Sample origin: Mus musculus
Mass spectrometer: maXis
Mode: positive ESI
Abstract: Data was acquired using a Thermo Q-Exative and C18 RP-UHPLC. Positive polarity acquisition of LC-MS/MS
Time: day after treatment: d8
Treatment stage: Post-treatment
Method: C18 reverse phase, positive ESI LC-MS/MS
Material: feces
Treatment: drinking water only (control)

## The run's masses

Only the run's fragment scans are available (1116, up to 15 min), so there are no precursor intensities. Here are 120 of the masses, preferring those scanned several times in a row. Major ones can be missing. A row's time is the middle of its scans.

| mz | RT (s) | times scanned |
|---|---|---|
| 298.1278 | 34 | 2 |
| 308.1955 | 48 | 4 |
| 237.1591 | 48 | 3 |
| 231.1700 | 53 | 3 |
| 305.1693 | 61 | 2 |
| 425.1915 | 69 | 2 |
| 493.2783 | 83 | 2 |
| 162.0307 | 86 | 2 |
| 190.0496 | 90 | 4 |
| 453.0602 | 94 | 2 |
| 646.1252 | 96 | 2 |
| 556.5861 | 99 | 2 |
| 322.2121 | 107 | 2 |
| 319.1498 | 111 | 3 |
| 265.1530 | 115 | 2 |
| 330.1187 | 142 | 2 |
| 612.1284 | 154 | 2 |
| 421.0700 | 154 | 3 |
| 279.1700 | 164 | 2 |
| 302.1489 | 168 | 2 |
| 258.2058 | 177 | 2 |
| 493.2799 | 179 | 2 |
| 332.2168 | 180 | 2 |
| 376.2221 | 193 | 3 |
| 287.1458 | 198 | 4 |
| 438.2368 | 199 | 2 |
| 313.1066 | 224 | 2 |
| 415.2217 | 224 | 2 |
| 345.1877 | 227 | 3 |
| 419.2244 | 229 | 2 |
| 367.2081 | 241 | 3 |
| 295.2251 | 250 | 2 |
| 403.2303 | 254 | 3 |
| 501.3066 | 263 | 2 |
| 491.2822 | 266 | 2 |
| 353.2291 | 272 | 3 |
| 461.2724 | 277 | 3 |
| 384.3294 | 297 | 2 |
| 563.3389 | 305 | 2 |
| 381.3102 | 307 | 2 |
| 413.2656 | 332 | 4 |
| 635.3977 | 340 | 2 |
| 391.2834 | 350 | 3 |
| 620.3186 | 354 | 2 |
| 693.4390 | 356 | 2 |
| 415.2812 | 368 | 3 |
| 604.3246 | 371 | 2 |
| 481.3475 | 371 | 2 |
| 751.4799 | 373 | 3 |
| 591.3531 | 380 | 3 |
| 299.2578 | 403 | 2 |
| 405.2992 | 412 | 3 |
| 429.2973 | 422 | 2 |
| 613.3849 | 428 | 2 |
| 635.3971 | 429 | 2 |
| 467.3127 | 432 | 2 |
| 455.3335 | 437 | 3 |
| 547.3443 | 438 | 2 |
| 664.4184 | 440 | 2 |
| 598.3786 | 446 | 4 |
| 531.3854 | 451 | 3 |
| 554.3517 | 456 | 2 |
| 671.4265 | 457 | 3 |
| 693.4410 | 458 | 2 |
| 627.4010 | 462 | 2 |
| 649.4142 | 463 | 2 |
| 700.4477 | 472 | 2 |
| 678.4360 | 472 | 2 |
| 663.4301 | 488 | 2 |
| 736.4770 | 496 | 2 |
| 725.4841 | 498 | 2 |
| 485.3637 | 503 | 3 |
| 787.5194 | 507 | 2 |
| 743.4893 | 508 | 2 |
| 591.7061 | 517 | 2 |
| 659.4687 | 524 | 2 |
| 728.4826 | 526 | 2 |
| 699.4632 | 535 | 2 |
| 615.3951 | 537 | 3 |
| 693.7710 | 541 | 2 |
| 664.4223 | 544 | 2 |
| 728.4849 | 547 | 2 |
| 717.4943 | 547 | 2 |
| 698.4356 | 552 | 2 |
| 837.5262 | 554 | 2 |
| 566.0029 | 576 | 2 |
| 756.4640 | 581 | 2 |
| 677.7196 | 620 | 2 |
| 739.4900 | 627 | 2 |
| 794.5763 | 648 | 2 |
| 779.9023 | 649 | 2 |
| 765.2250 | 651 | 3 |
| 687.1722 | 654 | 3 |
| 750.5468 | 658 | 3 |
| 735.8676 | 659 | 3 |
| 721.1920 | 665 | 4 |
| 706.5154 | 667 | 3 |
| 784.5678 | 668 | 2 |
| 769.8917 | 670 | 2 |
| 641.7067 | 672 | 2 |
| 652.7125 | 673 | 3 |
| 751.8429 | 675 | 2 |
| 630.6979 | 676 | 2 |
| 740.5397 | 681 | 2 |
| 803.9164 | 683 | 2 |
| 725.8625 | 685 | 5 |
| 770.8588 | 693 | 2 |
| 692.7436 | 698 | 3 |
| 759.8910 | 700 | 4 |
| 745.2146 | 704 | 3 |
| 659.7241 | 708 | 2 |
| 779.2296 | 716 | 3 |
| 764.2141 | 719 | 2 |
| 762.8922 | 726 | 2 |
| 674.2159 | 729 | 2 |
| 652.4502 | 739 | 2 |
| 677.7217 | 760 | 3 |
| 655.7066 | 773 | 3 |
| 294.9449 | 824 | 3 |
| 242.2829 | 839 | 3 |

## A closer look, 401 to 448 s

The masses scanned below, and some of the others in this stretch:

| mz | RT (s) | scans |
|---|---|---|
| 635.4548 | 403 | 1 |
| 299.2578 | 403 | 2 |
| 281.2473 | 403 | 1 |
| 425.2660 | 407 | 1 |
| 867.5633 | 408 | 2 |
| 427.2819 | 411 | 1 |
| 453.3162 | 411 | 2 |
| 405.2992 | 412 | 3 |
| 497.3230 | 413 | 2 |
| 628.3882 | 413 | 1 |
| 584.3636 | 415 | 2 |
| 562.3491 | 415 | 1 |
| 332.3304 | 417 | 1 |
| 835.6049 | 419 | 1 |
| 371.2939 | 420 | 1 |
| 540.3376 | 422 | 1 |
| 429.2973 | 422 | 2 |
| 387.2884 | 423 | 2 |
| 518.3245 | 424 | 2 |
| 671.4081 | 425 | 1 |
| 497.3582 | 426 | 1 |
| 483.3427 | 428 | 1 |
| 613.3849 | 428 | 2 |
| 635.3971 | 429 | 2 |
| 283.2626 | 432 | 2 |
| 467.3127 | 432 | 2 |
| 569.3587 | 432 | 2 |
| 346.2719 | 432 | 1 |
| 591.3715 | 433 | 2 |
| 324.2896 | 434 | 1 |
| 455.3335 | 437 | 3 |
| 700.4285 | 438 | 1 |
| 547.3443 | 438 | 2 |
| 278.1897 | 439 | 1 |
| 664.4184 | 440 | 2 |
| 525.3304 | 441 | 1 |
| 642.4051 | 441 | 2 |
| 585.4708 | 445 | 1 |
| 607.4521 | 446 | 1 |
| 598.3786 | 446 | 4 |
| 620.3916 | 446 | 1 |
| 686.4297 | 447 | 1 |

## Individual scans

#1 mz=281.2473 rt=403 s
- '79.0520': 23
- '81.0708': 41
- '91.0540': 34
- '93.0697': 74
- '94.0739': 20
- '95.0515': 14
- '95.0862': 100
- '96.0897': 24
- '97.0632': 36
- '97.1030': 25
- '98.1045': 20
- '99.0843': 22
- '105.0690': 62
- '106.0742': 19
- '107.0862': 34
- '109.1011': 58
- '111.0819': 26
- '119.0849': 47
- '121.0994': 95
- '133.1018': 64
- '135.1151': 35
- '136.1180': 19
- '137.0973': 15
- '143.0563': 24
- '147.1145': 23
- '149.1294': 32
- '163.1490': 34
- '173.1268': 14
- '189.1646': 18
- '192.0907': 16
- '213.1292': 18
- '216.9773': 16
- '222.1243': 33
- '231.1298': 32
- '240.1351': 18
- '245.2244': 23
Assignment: Composition C18H33O2+; not identified further. Some main peaks are unassigned, so the spectrum may be mixed.

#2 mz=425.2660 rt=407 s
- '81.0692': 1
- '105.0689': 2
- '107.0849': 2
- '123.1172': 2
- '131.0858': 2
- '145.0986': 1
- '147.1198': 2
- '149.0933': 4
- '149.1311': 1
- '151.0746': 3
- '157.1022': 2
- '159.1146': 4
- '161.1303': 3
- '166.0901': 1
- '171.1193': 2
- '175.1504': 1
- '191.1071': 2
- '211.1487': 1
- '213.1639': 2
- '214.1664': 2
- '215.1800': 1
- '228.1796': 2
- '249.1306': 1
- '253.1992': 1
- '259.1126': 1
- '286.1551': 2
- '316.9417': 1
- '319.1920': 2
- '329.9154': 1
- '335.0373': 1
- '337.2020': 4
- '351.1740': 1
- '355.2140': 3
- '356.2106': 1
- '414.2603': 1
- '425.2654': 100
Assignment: Best ion formula, uncertain: C25H38NaO4+. This scan alone may not settle the call. Estimated probability 0.83.

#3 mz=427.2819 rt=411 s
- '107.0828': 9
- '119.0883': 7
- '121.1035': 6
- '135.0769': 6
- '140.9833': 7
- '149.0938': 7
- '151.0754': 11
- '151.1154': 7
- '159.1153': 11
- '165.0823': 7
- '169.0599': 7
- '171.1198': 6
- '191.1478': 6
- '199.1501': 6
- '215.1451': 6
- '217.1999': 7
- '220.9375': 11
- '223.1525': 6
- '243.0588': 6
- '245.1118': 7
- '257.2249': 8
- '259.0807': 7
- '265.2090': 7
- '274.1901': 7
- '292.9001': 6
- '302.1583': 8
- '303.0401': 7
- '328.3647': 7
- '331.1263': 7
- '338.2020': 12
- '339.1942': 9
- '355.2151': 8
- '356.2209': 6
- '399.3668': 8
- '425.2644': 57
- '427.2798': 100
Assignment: Composition C25H40NaO4+; not identified further. This ion alone may not settle the call.

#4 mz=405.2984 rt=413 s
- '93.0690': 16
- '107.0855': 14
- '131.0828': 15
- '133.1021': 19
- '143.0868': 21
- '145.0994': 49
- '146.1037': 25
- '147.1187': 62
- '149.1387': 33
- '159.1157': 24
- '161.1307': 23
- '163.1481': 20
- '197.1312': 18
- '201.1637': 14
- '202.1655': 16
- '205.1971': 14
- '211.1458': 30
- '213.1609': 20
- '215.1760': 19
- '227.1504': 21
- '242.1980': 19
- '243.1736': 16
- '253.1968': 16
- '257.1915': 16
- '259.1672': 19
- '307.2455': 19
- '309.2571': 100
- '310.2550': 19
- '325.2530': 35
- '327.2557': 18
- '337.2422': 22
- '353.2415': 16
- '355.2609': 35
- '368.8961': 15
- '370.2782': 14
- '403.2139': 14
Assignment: Best ion formula, uncertain: C25H41O4+. Some main peaks are unassigned, so the spectrum may be mixed.

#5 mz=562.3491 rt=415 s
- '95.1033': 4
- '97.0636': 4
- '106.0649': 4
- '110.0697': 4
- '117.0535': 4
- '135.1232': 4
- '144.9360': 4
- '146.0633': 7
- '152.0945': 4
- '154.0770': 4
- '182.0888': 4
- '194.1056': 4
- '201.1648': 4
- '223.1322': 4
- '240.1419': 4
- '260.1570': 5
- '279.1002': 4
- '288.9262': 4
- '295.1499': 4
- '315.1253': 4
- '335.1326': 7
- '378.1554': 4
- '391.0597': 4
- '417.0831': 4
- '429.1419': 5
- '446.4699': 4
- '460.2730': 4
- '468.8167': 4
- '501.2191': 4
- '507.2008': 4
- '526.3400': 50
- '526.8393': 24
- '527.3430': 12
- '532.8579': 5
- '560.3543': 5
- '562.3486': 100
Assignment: Low-mass fragments fit 117.0535 C5H9O3+, 106.0649 C7H8N+.

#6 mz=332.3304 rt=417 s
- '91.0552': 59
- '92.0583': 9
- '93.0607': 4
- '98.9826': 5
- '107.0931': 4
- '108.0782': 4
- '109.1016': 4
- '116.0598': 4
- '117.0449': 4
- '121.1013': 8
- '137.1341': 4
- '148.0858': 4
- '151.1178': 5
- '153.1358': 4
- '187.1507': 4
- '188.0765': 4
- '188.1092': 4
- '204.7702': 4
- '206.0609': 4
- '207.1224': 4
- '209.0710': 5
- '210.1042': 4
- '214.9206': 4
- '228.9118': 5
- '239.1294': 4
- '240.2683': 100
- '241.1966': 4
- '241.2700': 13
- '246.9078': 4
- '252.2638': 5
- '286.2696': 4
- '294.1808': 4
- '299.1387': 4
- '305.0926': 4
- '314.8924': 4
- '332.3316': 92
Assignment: Tentatively Benzyl-dimethyl-tetradecylammonium, CCCCCCCCCCCCCC[N+](C)(C)Cc1ccccc1 or a related isomer (C23H42N, [M]+). Estimated probability 0.52. Likely class: Benzene and substituted derivatives. This scan alone may not settle the call.

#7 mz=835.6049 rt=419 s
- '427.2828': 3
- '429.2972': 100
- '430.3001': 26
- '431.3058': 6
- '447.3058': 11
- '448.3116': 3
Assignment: Best ion formula, uncertain: C50H84NaO8+. Estimated probability 0.69. Likely class: Steroids and steroid derivatives.

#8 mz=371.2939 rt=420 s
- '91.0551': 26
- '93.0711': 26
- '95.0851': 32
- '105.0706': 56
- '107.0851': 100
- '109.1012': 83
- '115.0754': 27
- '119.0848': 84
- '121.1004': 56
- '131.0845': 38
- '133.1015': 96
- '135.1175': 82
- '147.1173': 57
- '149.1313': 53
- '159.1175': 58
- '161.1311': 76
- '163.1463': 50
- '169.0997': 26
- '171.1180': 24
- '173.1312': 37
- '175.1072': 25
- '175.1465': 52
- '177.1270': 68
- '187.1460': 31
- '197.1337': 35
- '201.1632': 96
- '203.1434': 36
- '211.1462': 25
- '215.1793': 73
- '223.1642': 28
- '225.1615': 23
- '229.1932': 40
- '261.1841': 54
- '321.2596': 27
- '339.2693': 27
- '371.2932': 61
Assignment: Composition C25H39O2+; not identified further. Estimated probability 0.97. Likely class: Steroids and steroid derivatives. This scan alone may not settle the call.

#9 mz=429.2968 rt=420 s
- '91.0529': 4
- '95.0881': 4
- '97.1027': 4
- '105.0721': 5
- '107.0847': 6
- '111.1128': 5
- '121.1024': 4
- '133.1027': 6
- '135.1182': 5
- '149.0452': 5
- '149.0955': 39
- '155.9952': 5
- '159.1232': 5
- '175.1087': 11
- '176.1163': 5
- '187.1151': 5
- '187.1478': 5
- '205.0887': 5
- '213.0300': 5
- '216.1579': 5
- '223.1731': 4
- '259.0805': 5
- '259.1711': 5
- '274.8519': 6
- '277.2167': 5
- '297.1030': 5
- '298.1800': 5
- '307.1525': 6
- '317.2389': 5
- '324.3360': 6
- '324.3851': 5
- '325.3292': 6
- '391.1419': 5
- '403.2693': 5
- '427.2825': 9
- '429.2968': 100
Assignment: Best ion formula, uncertain: C27H41O4+. This scan alone may not settle the call.

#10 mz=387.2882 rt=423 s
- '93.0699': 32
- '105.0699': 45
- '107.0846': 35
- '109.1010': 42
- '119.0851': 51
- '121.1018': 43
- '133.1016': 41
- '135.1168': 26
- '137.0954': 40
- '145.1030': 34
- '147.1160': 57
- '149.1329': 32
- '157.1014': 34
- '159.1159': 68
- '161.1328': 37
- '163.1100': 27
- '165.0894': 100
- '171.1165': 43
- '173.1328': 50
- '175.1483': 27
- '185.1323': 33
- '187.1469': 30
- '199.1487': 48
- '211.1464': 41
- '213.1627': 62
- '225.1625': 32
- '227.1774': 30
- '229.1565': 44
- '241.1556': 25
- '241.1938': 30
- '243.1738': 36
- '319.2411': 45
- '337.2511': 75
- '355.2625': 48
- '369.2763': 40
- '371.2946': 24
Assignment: Composition C25H39O3+; not identified further. Estimated probability 1.00. Likely class: Steroids and steroid derivatives.
Possible structures (probability): Cholic Acid, Methyl Ester, COC(=O)CCC(C)C1CCC2C3C(O)CC4CC(O)CCC4(C)C3CC(O)C12C as [M+H-2H2O]+: 6%; 7b-Hydroxy-3-oxo-5b-cholan-24-oate, COC(=O)CCC(C)C1CCC2C3C(O)CC4CC(=O)CCC4(C)C3CCC12C as [M+H-H2O]+: 5%; COC(=O)CCC(C)C1CCC2C3CCC4CC(=O)CCC4(C)C3CC(O)C12C as [M+H-H2O]+: 4%; other: 85%

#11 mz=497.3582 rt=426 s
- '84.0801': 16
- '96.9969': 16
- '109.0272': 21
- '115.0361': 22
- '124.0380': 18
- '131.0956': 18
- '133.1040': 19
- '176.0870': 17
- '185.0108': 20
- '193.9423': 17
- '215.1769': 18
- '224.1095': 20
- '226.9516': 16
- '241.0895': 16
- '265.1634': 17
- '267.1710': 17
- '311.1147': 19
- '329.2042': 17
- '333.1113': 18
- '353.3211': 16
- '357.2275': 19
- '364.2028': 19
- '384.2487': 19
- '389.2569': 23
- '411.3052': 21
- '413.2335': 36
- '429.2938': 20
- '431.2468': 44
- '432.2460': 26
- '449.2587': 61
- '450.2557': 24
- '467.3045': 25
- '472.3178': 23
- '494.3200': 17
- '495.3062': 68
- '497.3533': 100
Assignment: Mass differences fit C5H8 to 429.2938. Low-mass fragments fit 84.0801 C5H10N+.

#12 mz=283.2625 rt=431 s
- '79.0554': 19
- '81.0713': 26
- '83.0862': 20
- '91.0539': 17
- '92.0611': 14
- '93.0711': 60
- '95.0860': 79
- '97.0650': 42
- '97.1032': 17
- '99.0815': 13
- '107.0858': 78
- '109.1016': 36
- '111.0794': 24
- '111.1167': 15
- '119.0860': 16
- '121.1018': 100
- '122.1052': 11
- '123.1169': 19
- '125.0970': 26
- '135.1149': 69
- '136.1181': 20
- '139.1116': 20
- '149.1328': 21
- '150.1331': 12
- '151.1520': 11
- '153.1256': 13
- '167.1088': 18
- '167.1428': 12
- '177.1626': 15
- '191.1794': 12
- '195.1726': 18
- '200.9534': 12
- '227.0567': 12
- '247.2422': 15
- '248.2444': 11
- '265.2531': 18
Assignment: Likely formula C18H34O2 ([M+H]+, ion C18H35O2+). Estimated probability 0.84.

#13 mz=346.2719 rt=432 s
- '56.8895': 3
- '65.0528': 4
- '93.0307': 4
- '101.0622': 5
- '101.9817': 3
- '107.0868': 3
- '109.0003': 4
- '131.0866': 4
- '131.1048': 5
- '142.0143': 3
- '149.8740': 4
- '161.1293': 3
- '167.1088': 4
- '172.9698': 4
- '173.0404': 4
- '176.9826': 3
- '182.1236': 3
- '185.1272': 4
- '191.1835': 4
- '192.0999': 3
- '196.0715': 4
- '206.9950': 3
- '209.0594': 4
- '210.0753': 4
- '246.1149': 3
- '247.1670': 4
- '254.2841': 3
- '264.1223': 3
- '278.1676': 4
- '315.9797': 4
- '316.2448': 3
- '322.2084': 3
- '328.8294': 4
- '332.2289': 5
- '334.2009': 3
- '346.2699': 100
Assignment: Best ion formula, uncertain: C20H37NNaO2+. This scan alone may not settle the call.

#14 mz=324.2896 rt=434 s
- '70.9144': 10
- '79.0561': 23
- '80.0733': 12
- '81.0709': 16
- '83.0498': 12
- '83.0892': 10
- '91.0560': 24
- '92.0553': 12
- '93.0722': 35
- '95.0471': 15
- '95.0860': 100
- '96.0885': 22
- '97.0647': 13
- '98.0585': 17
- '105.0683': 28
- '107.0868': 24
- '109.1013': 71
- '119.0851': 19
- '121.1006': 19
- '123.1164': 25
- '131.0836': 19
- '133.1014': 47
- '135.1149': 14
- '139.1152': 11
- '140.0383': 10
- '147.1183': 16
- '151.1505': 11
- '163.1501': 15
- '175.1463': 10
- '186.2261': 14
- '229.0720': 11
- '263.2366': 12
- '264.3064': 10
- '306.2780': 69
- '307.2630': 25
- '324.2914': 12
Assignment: Likely formula C20H37NO2 ([M+H]+, ion C20H38NO2+). Estimated probability 0.93.

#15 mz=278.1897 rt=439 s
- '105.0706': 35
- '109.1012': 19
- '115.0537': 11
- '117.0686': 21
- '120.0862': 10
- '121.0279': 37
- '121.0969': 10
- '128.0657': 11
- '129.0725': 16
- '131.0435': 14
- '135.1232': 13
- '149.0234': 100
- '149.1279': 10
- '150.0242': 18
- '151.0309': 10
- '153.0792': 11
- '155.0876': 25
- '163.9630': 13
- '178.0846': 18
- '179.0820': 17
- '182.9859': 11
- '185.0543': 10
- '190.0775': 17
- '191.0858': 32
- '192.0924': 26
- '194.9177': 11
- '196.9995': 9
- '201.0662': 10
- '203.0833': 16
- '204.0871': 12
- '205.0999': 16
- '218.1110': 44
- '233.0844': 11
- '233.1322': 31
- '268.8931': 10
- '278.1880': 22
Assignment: Composition C20H24N+; not identified further. Some main peaks are unassigned, so the spectrum may be mixed.

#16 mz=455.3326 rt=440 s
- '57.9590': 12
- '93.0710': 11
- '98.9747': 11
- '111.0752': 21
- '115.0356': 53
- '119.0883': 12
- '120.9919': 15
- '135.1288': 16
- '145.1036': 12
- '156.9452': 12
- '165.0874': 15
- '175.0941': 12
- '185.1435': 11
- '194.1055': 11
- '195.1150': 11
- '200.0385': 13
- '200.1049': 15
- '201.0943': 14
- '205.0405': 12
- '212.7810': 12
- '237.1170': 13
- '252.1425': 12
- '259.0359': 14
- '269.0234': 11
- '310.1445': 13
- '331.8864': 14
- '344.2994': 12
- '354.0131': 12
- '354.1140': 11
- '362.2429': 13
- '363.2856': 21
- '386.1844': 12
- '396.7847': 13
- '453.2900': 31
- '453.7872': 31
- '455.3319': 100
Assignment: Best ion formula, uncertain: C24H48NaO6+. This scan alone may not settle the call. Some main peaks are unassigned, so the spectrum may be mixed.

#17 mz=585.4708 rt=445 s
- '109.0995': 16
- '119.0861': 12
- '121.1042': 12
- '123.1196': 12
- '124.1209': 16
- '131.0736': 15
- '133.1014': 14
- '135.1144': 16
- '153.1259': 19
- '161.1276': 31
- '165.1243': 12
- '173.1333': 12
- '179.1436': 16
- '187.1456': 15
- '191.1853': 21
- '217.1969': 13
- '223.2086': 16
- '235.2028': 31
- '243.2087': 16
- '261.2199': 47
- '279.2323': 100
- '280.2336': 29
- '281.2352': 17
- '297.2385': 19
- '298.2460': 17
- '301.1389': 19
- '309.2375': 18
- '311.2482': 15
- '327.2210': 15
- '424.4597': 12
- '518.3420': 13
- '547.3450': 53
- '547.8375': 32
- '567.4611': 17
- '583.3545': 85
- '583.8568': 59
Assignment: Best ion formula, uncertain: C34H65O7+. This scan alone may not settle the call. Some main peaks are unassigned, so the spectrum may be mixed.

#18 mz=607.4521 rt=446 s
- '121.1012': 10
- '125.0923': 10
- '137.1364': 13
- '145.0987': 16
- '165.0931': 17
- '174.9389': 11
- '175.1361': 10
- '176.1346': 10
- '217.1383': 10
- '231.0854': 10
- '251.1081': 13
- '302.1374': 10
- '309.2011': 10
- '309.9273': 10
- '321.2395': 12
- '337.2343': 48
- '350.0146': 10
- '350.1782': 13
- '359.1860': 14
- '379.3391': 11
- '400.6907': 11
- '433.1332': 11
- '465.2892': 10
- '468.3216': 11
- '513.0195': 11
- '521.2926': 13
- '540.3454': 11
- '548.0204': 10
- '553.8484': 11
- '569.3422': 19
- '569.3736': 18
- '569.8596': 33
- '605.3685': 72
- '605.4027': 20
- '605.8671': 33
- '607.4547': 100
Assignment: Best ion formula, uncertain: C34H64NaO7+. This scan alone may not settle the call. Some main peaks are unassigned, so the spectrum may be mixed.

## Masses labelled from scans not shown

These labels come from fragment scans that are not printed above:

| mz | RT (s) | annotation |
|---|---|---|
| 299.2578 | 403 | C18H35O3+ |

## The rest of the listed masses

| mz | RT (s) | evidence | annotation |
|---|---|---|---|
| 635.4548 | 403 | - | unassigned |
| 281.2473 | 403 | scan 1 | probably C18H33O2+ (the spectrum may be mixed) |
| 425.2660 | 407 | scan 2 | tentatively C25H38NaO4+ |
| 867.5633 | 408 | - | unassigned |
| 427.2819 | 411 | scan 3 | probably C25H40NaO4+ |
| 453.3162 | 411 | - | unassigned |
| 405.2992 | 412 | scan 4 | tentatively C25H41O4+ (the spectrum may be mixed) |
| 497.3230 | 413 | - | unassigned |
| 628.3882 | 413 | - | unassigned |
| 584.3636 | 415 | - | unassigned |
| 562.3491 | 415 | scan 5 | unassigned |
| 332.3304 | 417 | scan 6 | tentatively Benzyl-dimethyl-tetradecylammonium or an isomer, C23H42N [M]+, usually a lab contaminant |
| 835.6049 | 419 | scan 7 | tentatively C50H84NaO8+ |
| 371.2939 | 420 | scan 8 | probably C25H39O2+ |
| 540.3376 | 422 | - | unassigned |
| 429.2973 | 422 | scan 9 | tentatively C27H41O4+ |
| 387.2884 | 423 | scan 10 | C25H39O3+ |
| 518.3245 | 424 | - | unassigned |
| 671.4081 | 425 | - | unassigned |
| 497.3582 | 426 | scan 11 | unassigned |
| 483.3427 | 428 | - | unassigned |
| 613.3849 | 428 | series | likely an ethoxylated polymer, in a series 44.026 Da apart in neutral mass |
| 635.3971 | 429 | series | likely an ethoxylated polymer, in a series 44.026 Da apart in neutral mass |
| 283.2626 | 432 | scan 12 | probably C18H34O2 [M+H]+ |
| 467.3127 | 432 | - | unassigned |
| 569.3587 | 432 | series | likely an ethoxylated polymer, in a series 44.026 Da apart in neutral mass |
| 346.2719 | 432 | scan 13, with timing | probably [M+Na]+ of the molecule that gives 324.2896 (C20H37NO2) |
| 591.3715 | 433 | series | likely an ethoxylated polymer, in a series 44.026 Da apart in neutral mass |
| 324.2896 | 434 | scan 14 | probably C20H37NO2 [M+H]+ |
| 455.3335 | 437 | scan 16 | tentatively C24H48NaO6+ (the spectrum may be mixed) |
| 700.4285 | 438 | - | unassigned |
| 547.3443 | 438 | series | likely an ethoxylated polymer, in a series 44.026 Da apart in neutral mass |
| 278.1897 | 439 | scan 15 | probably C20H24N+ (the spectrum may be mixed) |
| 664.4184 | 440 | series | likely an ethoxylated polymer, in a series 44.026 Da apart in neutral mass |
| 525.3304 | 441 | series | likely an ethoxylated polymer, in a series 44.026 Da apart in neutral mass |
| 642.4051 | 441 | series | likely an ethoxylated polymer, in a series 44.026 Da apart in neutral mass |
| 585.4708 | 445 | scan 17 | tentatively C34H65O7+ (the spectrum may be mixed) |
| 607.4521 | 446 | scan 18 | tentatively C34H64NaO7+ (the spectrum may be mixed) |
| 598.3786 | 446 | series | likely an ethoxylated polymer, in a series 44.026 Da apart in neutral mass |
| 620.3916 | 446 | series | likely an ethoxylated polymer, in a series 44.026 Da apart in neutral mass |
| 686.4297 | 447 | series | likely an ethoxylated polymer, in a series 44.026 Da apart in neutral mass |

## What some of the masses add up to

- At 434 s, 2 masses probably come from one molecule, C20H37NO2: 324.2896 [M+H]+ and 346.2719 [M+Na]+.